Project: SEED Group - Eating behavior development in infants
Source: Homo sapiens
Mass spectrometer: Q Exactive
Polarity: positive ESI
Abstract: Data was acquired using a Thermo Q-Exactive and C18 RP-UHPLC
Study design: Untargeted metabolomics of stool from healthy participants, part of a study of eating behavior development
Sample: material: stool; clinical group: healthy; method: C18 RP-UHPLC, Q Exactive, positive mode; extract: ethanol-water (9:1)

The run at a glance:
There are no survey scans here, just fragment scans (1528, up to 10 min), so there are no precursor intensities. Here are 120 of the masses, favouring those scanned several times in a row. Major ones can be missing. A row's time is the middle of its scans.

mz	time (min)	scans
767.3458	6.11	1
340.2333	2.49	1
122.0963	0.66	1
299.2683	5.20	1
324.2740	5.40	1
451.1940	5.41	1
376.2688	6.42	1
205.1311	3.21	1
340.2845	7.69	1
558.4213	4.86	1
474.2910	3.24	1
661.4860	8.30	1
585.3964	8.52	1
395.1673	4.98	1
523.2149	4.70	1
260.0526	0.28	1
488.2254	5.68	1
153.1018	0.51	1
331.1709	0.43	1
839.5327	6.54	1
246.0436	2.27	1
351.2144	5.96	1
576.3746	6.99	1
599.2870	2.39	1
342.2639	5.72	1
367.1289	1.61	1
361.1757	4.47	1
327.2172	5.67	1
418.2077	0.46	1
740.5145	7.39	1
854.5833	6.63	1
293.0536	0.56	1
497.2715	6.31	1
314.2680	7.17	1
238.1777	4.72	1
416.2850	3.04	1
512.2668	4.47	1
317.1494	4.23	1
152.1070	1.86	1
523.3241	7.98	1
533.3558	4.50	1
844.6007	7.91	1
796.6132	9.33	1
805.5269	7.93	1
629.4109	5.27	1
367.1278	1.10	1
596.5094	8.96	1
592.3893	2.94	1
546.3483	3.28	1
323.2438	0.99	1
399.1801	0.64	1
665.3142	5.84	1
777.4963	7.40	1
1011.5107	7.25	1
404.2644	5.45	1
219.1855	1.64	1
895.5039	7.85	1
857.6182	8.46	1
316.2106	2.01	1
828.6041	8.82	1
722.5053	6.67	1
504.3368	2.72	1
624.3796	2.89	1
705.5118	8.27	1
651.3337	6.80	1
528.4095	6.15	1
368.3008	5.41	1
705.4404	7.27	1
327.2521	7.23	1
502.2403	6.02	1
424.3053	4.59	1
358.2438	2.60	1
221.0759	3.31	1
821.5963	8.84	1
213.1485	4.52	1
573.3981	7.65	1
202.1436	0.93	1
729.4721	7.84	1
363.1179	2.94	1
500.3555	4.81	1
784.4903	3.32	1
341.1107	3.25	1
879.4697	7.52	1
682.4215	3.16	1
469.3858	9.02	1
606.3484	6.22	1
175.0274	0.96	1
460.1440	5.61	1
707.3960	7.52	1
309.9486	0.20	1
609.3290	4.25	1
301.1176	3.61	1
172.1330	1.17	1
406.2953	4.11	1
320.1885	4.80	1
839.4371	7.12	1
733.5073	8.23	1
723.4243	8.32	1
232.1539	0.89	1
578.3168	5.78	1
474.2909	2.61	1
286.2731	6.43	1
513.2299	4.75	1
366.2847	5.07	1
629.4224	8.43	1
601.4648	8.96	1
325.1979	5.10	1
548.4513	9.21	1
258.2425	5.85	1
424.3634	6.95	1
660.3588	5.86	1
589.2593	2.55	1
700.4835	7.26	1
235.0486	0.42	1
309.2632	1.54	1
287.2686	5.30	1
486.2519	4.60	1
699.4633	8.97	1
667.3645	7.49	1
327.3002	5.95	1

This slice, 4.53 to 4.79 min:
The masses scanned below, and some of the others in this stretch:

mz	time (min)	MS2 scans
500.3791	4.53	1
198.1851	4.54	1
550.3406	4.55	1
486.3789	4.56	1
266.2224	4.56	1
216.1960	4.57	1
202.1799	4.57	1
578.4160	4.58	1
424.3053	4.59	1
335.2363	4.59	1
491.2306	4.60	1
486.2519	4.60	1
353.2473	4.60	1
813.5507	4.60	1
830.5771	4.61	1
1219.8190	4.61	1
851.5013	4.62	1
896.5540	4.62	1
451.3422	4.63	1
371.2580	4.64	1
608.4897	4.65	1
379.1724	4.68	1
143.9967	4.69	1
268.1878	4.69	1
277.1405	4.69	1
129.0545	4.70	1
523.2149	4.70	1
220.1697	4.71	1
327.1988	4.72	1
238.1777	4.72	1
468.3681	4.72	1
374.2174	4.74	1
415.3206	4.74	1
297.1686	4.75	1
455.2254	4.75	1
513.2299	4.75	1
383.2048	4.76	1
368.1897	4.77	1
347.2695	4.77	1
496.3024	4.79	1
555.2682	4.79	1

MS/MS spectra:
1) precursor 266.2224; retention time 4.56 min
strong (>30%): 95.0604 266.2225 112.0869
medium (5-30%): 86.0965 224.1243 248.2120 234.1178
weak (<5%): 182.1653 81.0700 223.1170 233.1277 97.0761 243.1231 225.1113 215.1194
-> Ion C15H28N3O+, likely [M+H]+ of C15H27N3O; structure open. Likely class: Fatty Acyls.
Fragment ions: 81.0700 C6H9+; 86.0965 C5H12N+; 95.0604 C5H7N2+; 112.0869 C5H10N3+; 182.1653 C10H20N3+; 248.2120 C15H26N3+; 266.2225 C15H28N3O+ (precursor)

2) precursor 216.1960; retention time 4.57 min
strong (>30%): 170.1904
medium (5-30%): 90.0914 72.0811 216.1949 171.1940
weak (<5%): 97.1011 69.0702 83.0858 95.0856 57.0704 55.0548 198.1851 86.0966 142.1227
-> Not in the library, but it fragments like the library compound (CCC=CCCCNC(C(=O)O)C(C)C) offset by +2.0157 = +H2. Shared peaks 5, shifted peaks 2. That gives C12H25NO2 ([M+H]+). The formula is firmer than the structure.
Fragment ions: 55.0548 C4H7+; 57.0704 C4H9+; 69.0702 C5H9+; 72.0811 C4H10N+; 86.0966 C5H12N+; 95.0856 C7H11+; 97.1011 C7H13+; 170.1904 C11H24N+; 216.1949 C12H26NO2+ (precursor)

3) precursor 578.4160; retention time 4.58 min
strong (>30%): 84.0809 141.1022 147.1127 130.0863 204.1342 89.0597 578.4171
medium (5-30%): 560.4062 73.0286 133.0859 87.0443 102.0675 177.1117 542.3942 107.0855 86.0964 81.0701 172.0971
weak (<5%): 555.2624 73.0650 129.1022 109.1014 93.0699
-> Ion C32H56N3O6+, likely [M+H]+ of C32H55N3O6; structure open. Likely class: Steroids and steroid derivatives.
Possible structures for C32H55N3O6 [M+H]+ (probability): CC(CCC(=O)NCC(=O)O)C1CCC2C3C(O)CC4CC(NC(CCCCN)C(=O)O)CCC4(C)C3CCC12C (10%); CC(CCC(=O)NCC(=O)O)C1CCC2C3C(O)CC4CC(NCCCCC(N)C(=O)O)CCC4(C)C3CCC12C (6%); CC(CCC(=O)NCC(=O)NC(CCCCN)C(=O)O)C1CCC2C3CC(O)C4CC(O)CCC4(C)C3CCC12C (in silico) (3%); none of these (81%)
Fragment ions: 73.0286 C3H5O2+; 81.0701 C6H9+; 84.0809 C5H10N+; 86.0964 C5H12N+; 87.0443 C4H7O2+; 107.0855 C8H11+; 130.0863 C6H12NO2+; 141.1022 C7H13N2O+; 147.1127 C6H15N2O2+; 172.0971 C8H14NO3+; 204.1342 C8H18N3O3+; 542.3942 C32H52N3O4+; 560.4062 C32H54N3O5+; 578.4171 C32H56N3O6+ (precursor)

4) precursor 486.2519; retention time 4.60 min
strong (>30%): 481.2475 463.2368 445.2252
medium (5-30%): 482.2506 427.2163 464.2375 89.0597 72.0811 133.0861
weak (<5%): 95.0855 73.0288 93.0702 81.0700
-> Low-mass fragments fit 89.0597 C4H9O2+, 72.0811 C4H10N+.

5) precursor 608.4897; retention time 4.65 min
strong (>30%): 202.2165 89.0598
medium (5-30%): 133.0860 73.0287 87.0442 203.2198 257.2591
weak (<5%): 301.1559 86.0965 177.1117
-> Low-mass fragments fit 89.0598 C4H9O2+, 87.0442 C4H7O2+, 73.0287 C3H5O2+. Commonly read as 89.0598 (polyethylene glycol unit), though other structures fit.

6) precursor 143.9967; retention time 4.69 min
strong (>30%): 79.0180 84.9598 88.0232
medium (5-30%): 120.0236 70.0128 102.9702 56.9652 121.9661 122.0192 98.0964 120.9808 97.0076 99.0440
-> Low-mass fragments fit 79.0180 C5H3O+.

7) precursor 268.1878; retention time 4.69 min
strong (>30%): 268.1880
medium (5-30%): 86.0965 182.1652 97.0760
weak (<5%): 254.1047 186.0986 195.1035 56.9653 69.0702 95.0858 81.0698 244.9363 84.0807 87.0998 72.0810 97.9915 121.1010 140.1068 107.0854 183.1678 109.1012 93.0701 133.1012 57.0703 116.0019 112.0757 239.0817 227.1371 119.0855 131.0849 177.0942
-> Ion formula C13H27NNaO3+; adduct and structure open. This ion alone may not settle the call.

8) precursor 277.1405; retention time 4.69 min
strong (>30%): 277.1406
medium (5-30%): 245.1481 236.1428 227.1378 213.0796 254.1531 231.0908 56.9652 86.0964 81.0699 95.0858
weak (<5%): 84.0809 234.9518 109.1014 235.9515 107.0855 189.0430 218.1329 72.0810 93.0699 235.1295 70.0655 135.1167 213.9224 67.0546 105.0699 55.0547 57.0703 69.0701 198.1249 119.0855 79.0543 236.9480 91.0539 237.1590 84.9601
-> Precursor loses C2H2O to 235.1295. Low-mass fragments fit 135.1167 C10H15+, 119.0855 C9H11+, 109.1014 C8H13+, 107.0855 C8H11+, 105.0699 C8H9+, 95.0858 C7H11+, 93.0699 C7H9+, 91.0539 C7H7+, 86.0964 C5H12N+, 84.0809 C5H10N+, 81.0699 C6H9+, 79.0543 C6H7+, 72.0810 C4H10N+, 70.0655 C4H8N+, 69.0701 C5H9+, 67.0546 C5H7+, 57.0703 C4H9+, 55.0547 C4H7+. Commonly read as 86.0964 (leucine or isoleucine immonium), 84.0809 (lysine or pipecolate immonium), 70.0655 (proline immonium), though other structures fit.

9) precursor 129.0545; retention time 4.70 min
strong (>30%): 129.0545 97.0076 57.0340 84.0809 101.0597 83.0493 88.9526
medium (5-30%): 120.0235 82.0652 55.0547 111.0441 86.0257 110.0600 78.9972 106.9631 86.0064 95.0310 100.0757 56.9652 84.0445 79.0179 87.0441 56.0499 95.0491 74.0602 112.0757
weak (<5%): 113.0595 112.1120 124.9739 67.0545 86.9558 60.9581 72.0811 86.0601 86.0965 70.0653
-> Precursor loses H2O to 111.0441, CO to 101.0597, CH2O2 to 83.0493, C2H2O3 to 55.0547. Low-mass fragments fit 111.0441 C6H7O2+, 101.0597 C5H9O2+, 95.0491 C6H7O+, 87.0441 C4H7O2+, 84.0445 C4H6NO+, 83.0493 C5H7O+, 57.0340 C3H5O+, 56.0499 C3H6N+, 55.0547 C4H7+.

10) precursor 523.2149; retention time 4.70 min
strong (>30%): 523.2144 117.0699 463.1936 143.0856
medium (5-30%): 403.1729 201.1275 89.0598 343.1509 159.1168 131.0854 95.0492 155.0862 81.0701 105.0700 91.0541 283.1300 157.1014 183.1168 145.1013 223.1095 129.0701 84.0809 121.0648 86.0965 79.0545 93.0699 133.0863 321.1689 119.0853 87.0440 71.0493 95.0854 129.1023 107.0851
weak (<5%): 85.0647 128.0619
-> Precursor loses C2H4O2 to 463.1936, C6H12O6 to 343.1509. Low-mass fragments fit 159.1168 C12H15+, 157.1014 C12H13+, 155.0862 C12H11+, 145.1013 C11H13+, 143.0856 C11H11+, 131.0854 C10H11+, 129.1023 C6H13N2O+, 129.0701 C10H9+, 121.0648 C8H9O+, 119.0853 C9H11+, 117.0699 C9H9+, 107.0851 C8H11+, 105.0700 C8H9+, 95.0854 C7H11+, 95.0492 C6H7O+, 93.0699 C7H9+, 91.0541 C7H7+, 89.0598 C4H9O2+, 87.0440 C4H7O2+, 86.0965 C5H12N+, 85.0647 C5H9O+, 84.0809 C5H10N+, 81.0701 C6H9+, 79.0545 C6H7+, 71.0493 C4H7O+. Commonly read as 89.0598 (polyethylene glycol unit), though other structures fit.

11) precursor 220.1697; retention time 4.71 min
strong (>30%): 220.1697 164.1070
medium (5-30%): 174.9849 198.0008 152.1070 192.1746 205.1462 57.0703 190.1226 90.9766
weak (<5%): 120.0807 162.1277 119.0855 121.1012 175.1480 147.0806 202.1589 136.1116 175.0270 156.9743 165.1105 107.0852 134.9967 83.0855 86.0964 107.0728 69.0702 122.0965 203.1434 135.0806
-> Ion C14H22NO+, likely [M+H]+ of C14H21NO; structure open.
Fragment ions: 57.0703 C4H9+; 119.0855 C9H11+; 120.0807 C8H10N+; 121.1012 C9H13+; 136.1116 C9H14N+; 147.0806 C10H11O+; 152.1070 C9H14NO+; 162.1277 C11H16N+; 164.1070 C10H14NO+; 175.1480 C13H19+; 190.1226 C12H16NO+; 192.1746 C13H22N+; 202.1589 C14H20N+; 205.1462 C13H19NO+•; 220.1697 C14H22NO+ (precursor)

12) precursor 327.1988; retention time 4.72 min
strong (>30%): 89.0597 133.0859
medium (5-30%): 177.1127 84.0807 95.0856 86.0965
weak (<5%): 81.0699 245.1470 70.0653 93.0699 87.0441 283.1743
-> Ion C18H31O3S+, likely [M+H]+ of C18H30O3S; structure open. This scan alone may not settle the call.
Possible structures for C18H30O3S [M+H]+ (probability): 2-dodecylbenzenesulfonic acid, CCCCCCCCCCCCc1ccccc1S(=O)(=O)O (7%); Dodecylbenzenesulfonic acid, CCCCCCCCCCCCc1ccc(S(=O)(=O)O)cc1 (3%); none of these (90%)
Fragment ions: 81.0699 C6H9+; 95.0856 C7H11+

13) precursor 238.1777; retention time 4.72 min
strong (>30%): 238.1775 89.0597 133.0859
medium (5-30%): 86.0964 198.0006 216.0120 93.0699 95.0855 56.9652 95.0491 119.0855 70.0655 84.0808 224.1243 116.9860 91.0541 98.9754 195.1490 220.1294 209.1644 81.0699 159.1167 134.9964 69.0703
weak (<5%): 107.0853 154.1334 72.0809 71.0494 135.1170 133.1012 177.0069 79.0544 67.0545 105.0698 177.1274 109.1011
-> Ion C12H25NNaO2+, likely [M+Na]+ of C12H25NO2; structure open. This ion alone may not settle the call.
Fragment ions: 67.0545 C5H7+; 69.0703 C5H9+; 70.0655 C4H8N+; 71.0494 C4H7O+; 72.0809 C4H10N+; 79.0544 C6H7+; 81.0699 C6H9+; 84.0808 C5H10N+; 86.0964 C5H12N+; 91.0541 C7H7+; 93.0699 C7H9+; 95.0491 C6H7O+; 95.0855 C7H11+; 105.0698 C8H9+; 107.0853 C8H11+; 109.1011 C8H13+; 119.0855 C9H11+; 135.1170 C10H15+; 238.1775 C12H25NNaO2+ (precursor)

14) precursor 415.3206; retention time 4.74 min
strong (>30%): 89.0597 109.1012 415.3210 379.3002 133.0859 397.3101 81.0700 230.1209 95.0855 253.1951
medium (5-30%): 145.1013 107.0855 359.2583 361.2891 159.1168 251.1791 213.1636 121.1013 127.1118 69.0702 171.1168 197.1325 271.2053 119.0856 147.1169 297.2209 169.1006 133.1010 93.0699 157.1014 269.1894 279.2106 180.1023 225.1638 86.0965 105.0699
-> Precursor loses H2O to 397.3101, 2 H2O to 379.3002, 3 H2O to 361.2891, C4H8 to 359.2583. Low-mass fragments fit 171.1168 C13H15+, 169.1006 C13H13+, 159.1168 C12H15+, 157.1014 C12H13+, 147.1169 C11H15+, 145.1013 C11H13+, 127.1118 C8H15O+, 121.1013 C9H13+, 119.0856 C9H11+, 109.1012 C8H13+, 107.0855 C8H11+, 105.0699 C8H9+, 95.0855 C7H11+, 93.0699 C7H9+, 89.0597 C4H9O2+, 86.0965 C5H12N+, 81.0700 C6H9+, 69.0702 C5H9+. Commonly read as 89.0597 (polyethylene glycol unit), though other structures fit.

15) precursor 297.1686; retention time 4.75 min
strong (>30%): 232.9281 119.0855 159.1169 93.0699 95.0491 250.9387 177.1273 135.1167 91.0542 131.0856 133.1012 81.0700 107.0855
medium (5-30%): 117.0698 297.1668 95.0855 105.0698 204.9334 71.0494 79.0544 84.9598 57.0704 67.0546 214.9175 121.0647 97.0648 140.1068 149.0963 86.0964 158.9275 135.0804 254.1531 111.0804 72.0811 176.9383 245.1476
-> Precursor loses C6H10O5 to 135.1167. Low-mass fragments fit 159.1169 C12H15+, 149.0963 C10H13O+, 140.1068 C8H14NO+, 135.1167 C10H15+, 135.0804 C9H11O+, 131.0856 C10H11+, 121.0647 C8H9O+, 119.0855 C9H11+, 117.0698 C9H9+, 111.0804 C7H11O+, 107.0855 C8H11+, 105.0698 C8H9+, 97.0648 C6H9O+, 95.0855 C7H11+, 95.0491 C6H7O+, 93.0699 C7H9+, 91.0542 C7H7+, 86.0964 C5H12N+, 81.0700 C6H9+, 79.0544 C6H7+, 72.0811 C4H10N+, 71.0494 C4H7O+, 67.0546 C5H7+, 57.0704 C4H9+. Commonly read as 91.0542 (benzyl or tropylium), though other structures fit.

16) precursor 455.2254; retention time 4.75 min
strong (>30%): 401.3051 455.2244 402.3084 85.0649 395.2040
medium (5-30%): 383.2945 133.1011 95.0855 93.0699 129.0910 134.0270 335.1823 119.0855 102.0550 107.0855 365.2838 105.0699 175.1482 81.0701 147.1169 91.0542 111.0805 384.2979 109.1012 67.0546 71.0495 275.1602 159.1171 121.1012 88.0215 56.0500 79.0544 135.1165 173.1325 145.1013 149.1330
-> Ion C21H36NaO9+, likely [M+Na]+ of C21H36O9; structure open.
Fragment ions: 67.0546 C5H7+; 71.0495 C4H7O+; 79.0544 C6H7+; 81.0701 C6H9+; 85.0649 C5H9O+; 91.0542 C7H7+; 93.0699 C7H9+; 95.0855 C7H11+; 105.0699 C8H9+; 107.0855 C8H11+; 109.1012 C8H13+; 111.0805 C7H11O+; 119.0855 C9H11+; 121.1012 C9H13+; 129.0910 C7H13O2+; 135.1165 C10H15+; 145.1013 C11H13+; 147.1169 C11H15+; 149.1330 C11H17+; 159.1171 C12H15+; 173.1325 C13H17+; 175.1482 C13H19+; 335.1823 C17H28NaO5+; 395.2040 C19H32NaO7+; 455.2244 C21H36NaO9+ (precursor)

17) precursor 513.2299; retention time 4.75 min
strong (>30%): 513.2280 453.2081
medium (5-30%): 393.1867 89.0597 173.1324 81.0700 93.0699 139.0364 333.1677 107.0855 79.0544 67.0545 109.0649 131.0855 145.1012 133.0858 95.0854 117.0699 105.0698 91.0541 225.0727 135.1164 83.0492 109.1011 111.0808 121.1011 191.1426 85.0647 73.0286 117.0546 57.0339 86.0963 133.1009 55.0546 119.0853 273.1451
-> Precursor loses C2H4O2 to 453.2081, C6H12O6 to 333.1677. Low-mass fragments fit 173.1324 C13H17+, 145.1012 C11H13+, 135.1164 C10H15+, 131.0855 C10H11+, 121.1011 C9H13+, 119.0853 C9H11+, 117.0699 C9H9+, 117.0546 C5H9O3+, 111.0808 C7H11O+, 109.1011 C8H13+, 109.0649 C7H9O+, 107.0855 C8H11+, 105.0698 C8H9+, 95.0854 C7H11+, 93.0699 C7H9+, 91.0541 C7H7+, 89.0597 C4H9O2+, 86.0963 C5H12N+, 85.0647 C5H9O+, 83.0492 C5H7O+, 81.0700 C6H9+, 79.0544 C6H7+, 73.0286 C3H5O2+, 67.0545 C5H7+, 57.0339 C3H5O+, 55.0546 C4H7+. Commonly read as 91.0541 (benzyl or tropylium), 89.0597 (polyethylene glycol unit), though other structures fit.

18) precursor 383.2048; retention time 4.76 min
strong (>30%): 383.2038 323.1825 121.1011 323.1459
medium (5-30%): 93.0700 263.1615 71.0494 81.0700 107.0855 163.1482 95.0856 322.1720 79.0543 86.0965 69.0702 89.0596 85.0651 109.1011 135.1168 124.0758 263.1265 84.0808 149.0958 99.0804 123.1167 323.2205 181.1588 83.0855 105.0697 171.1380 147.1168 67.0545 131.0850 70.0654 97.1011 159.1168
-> Low-mass fragments fit 171.1380 C10H19O2+, 163.1482 C12H19+, 159.1168 C12H15+, 149.0958 C10H13O+, 147.1168 C11H15+, 135.1168 C10H15+, 131.0850 C10H11+, 124.0758 C7H10NO+, 123.1167 C9H15+, 121.1011 C9H13+, 109.1011 C8H13+, 107.0855 C8H11+, 105.0697 C8H9+, 99.0804 C6H11O+, 97.1011 C7H13+, 95.0856 C7H11+, 93.0700 C7H9+, 89.0596 C4H9O2+, 86.0965 C5H12N+, 85.0651 C5H9O+, 84.0808 C5H10N+, 83.0855 C6H11+, 81.0700 C6H9+, 79.0543 C6H7+, 71.0494 C4H7O+, 70.0654 C4H8N+, 69.0702 C5H9+, 67.0545 C5H7+. Commonly read as 89.0596 (polyethylene glycol unit), 86.0965 (leucine or isoleucine immonium), 84.0808 (lysine or pipecolate immonium), though other structures fit.

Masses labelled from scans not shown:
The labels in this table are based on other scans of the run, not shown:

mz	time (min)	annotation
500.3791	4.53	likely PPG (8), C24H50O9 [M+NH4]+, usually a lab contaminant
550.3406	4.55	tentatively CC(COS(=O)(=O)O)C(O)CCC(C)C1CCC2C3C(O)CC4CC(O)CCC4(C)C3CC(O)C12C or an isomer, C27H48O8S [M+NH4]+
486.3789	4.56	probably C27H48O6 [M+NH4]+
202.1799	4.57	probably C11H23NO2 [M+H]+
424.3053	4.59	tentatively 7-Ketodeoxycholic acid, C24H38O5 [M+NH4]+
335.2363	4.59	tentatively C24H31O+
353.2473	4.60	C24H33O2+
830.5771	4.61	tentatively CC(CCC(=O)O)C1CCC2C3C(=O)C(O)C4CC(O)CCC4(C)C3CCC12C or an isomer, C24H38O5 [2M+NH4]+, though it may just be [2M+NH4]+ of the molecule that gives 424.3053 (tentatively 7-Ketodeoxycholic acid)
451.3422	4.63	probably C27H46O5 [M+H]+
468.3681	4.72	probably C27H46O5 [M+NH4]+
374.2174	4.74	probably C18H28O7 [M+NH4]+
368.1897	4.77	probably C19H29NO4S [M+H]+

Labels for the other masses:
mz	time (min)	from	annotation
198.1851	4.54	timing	probably [M+H-H2O]+ of the molecule that gives 216.1960 (C12H25NO2)
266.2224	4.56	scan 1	probably C15H27N3O [M+H]+
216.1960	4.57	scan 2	probably C12H25NO2 [M+H]+
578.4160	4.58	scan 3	probably C32H55N3O6 [M+H]+
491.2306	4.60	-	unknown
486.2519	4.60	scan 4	unknown
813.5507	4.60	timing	probably [2M+H]+ of the molecule that gives 424.3053 (tentatively 7-Ketodeoxycholic acid)
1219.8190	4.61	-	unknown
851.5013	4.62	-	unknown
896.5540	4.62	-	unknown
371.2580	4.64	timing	probably [M+H-2H2O]+ of the molecule that gives 424.3053 (tentatively 7-Ketodeoxycholic acid)
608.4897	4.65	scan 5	unknown
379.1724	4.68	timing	probably [M+Na]+ of the molecule that gives 374.2174 (C18H28O7)
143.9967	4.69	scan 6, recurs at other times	unknown (perhaps background, or a peak's tail)
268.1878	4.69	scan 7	probably C13H27NNaO3+
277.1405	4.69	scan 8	unknown
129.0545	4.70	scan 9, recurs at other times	unknown (perhaps background, or a peak's tail)
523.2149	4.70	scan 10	unknown
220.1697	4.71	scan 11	probably C14H21NO [M+H]+
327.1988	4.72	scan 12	probably C18H30O3S [M+H]+
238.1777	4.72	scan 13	probably C12H25NO2 [M+Na]+
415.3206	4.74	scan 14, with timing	probably [M+H-2H2O]+ of the molecule that gives 468.3681 (C27H46O5)
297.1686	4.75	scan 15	unknown
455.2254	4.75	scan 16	probably C21H36O9 [M+Na]+
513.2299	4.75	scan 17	unknown
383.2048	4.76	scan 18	unknown
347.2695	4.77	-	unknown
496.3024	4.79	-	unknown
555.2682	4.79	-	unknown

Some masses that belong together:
- At 4.57 min, 2 masses probably come from one molecule, C12H25NO2: 216.1960 [M+H]+ and 198.1851 [M+H-H2O]+.
- At 4.59 min, 3 masses probably come from one molecule, tentatively 7-Ketodeoxycholic acid (C24H38O5): 424.3053 [M+NH4]+, 371.2580 [M+H-2H2O]+ and 813.5507 [2M+H]+.
- At 4.72 min, 2 masses probably come from one molecule, C27H46O5: 468.3681 [M+NH4]+ and 415.3206 [M+H-2H2O]+.
- At 4.74 min, 2 masses probably come from one molecule, C18H28O7: 374.2174 [M+NH4]+ and 379.1724 [M+Na]+.